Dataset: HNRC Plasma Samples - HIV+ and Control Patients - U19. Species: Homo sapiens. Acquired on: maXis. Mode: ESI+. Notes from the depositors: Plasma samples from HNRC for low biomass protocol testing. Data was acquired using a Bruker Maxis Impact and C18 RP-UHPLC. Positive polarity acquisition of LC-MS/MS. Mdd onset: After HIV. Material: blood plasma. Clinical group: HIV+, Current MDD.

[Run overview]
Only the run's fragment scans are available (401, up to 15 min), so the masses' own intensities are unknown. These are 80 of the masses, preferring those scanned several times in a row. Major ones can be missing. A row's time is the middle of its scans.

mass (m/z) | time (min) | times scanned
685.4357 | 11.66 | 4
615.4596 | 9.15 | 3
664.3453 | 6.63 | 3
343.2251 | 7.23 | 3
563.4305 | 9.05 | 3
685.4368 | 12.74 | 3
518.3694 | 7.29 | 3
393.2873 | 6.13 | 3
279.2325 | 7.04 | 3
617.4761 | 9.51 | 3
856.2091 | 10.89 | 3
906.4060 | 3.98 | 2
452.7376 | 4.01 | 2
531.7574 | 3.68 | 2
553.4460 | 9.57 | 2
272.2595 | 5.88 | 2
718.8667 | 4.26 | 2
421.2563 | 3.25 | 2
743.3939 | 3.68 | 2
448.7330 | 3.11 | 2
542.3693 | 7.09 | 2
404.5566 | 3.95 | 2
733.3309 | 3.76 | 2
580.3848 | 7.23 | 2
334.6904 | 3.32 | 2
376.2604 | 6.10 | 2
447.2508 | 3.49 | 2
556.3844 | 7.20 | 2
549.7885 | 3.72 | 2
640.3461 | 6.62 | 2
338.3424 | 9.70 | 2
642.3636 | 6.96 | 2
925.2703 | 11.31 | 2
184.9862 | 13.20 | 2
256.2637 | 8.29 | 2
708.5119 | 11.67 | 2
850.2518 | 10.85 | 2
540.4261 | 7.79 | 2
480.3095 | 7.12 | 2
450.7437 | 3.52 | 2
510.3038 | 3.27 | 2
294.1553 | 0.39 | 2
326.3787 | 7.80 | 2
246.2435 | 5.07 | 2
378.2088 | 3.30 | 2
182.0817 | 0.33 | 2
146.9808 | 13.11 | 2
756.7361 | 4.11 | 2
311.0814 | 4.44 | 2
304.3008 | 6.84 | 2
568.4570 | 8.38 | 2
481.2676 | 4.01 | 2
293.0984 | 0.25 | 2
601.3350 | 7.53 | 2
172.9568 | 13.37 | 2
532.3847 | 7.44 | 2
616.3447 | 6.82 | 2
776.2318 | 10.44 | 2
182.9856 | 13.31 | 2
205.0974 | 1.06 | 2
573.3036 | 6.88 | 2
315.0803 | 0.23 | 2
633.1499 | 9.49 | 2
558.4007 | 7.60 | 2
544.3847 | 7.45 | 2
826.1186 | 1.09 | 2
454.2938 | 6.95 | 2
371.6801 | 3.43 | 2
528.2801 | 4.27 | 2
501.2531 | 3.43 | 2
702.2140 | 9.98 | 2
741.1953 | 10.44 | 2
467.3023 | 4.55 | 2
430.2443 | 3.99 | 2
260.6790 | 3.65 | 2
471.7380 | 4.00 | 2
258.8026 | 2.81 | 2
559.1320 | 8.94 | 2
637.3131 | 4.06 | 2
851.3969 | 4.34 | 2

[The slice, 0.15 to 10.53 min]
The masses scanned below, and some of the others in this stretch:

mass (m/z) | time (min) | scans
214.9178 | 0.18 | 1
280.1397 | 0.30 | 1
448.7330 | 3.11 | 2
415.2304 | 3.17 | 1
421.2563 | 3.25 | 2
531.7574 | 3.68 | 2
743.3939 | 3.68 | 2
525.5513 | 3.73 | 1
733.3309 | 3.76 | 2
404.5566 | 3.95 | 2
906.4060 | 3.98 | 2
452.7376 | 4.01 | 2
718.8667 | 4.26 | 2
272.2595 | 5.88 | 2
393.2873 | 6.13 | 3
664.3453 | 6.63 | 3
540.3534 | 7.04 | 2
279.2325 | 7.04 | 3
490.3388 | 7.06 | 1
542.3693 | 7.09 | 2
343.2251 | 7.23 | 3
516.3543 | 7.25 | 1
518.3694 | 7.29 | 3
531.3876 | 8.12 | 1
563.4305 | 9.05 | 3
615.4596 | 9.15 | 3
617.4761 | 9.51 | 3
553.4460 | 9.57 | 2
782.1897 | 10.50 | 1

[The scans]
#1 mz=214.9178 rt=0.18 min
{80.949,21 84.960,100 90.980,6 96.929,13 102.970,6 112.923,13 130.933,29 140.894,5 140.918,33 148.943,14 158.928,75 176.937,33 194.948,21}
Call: Reads as inorganic or metal-containing ion. (p = 0.80)

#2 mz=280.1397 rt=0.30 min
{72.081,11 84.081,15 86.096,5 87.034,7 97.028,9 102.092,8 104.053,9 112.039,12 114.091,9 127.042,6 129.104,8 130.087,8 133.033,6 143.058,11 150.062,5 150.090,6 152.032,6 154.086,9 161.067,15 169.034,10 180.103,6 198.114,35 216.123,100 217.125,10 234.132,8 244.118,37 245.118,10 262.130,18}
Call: Ion formula C11H22NO7+; adduct and structure open. A better scan would help confirm this.

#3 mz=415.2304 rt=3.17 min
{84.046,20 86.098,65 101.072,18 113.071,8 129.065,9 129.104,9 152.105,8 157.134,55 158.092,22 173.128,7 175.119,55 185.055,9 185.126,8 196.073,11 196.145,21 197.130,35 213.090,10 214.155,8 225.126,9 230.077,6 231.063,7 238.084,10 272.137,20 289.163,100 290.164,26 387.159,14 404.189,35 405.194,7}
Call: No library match. Formula: undetermined. By mass alone: 113.071 C5H9N2O+, 101.072 C4H9N2O+.

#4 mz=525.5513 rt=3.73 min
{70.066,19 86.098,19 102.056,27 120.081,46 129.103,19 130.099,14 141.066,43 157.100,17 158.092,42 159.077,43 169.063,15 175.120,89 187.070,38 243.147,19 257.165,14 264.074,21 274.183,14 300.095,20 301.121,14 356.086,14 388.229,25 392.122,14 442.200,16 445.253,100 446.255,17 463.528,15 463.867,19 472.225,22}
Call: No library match. Formula: undetermined. By mass alone: 159.077 C6H11N2O3+, 129.103 C6H13N2O+, 120.081 C8H10N+, 102.056 C4H8NO2+.

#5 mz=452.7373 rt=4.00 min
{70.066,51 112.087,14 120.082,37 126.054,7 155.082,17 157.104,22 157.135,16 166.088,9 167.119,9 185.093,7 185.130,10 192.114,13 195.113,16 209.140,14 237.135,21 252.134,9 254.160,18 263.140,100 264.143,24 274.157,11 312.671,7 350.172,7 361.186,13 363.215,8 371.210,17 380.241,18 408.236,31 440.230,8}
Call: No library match. Formula: undetermined. By mass alone: 167.119 C9H15N2O+, 166.088 C9H12NO2+, 157.135 C8H17N2O+, 155.082 C7H11N2O2+, 120.082 C8H10N+, 112.087 C5H10N3+.

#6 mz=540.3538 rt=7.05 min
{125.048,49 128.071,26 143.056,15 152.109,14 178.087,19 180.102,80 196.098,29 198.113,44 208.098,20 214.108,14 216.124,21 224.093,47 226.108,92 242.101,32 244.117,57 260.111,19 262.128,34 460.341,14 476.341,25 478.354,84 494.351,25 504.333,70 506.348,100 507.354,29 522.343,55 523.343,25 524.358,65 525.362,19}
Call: Tentative composition C29H50NO8+. (p = 0.86).
Fragment ions: 522.343 C29H48NO7+ loss of H2O; 504.333 C29H46NO6+ loss of 2 H2O; 494.351 C28H48NO6+ loss of CH2O2; 478.354 C28H48NO5+ loss of CH2O3; 476.341 C28H46NO5+ loss of CH2O2 + H2O; 226.108 C11H16NO4+; 224.093 C11H14NO4+; 216.124 C10H18NO4+; 214.108 C10H16NO4+; 208.098 C11H14NO3+; 198.113 C10H16NO3+; 196.098 C10H14NO3+; 180.102 C10H14NO2+; 178.087 C10H12NO2+; 128.071 C6H10NO2+; 125.048 C6H7NO2+•

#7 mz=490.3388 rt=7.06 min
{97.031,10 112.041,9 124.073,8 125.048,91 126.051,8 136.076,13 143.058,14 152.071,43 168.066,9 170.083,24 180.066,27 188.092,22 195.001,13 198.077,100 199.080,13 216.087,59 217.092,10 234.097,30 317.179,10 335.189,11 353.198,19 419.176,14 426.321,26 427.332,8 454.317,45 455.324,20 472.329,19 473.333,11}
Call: Tentative composition C25H48NO8+. (p = 0.83).
Fragment ions: 472.329 C25H46NO7+ loss of H2O; 455.324 C25H45NO6+•; 454.317 C25H44NO6+ loss of 2 H2O; 426.321 C24H44NO5+ loss of CH2O2 + H2O; 198.077 C9H12NO4+; 188.092 C8H14NO4+; 180.066 C9H10NO3+; 170.083 C8H12NO3+; 168.066 C8H10NO3+; 152.071 C8H10NO2+; 136.076 C8H10NO+; 125.048 C6H7NO2+•
Possible structures for C25H47NO8 [M+H]+ (probability): 0.12 AAL Toxin TC2, CCC(C)C(OC(=O)CC(CC(=O)O)C(=O)O)C(O)CC(C)CCCCCCCCC(O)CN; 0.05 CCCCCCCCCCCCCCCC(=O)OCC1OC(O)(CNC(C)C(=O)O)C(O)C1O (in silico); 0.04 AAL Toxin TC1, CCC(C)C(O)C(CC(C)CCCCCCCCC(O)CN)OC(=O)CC(CC(=O)O)C(=O)O; 0.79 other

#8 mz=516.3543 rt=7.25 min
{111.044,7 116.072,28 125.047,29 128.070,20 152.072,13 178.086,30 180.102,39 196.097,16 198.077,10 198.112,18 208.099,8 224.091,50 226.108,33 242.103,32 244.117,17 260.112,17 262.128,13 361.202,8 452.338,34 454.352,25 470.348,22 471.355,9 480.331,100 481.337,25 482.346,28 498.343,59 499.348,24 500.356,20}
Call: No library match. Formula: undetermined. Mass differences fit CH2O2 + H2O to 452.338. By mass alone: 152.072 C8H10NO2+, 116.072 C5H10NO2+.

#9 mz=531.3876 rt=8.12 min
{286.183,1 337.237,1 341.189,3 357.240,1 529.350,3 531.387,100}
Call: Ion formula C27H56NaO8+; adduct and structure open. Another ion of the same compound would help confirm this.

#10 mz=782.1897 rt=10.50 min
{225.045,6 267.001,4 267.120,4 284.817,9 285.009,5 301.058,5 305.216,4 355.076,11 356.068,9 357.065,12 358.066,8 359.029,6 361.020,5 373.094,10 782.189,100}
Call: Reads as siloxane background ion. A better scan would help confirm this. (p = 0.93)

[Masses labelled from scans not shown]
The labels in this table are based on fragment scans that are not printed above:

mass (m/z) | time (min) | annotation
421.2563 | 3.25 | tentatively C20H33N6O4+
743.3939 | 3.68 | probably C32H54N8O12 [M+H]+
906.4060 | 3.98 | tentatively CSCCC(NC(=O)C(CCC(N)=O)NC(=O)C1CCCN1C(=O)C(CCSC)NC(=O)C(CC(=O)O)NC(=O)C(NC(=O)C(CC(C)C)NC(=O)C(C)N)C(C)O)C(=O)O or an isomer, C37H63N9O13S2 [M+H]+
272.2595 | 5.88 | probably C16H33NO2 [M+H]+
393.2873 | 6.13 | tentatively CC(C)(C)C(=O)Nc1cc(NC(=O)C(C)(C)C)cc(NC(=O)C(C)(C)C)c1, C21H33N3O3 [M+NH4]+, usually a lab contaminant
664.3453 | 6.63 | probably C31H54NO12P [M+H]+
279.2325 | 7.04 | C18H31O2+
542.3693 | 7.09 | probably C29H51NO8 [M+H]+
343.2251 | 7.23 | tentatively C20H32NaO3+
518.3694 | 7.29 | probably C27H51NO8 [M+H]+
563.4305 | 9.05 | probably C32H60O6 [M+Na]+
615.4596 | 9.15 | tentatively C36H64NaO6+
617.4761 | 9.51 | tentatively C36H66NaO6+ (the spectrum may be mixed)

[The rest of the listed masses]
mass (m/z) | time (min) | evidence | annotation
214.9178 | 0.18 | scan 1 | probably an inorganic or metal-containing ion
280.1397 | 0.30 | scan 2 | probably C11H22NO7+
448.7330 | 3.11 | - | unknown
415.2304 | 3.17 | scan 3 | unknown
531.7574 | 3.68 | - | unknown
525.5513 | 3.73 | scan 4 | unknown
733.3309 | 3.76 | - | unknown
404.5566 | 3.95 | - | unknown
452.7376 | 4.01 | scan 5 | unknown
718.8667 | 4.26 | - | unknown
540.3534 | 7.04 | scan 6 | tentatively C29H50NO8+
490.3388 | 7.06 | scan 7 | tentatively C25H48NO8+
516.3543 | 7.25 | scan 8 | unknown
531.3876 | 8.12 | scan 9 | probably C27H56NaO8+
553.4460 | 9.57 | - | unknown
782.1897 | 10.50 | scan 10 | probably a siloxane background ion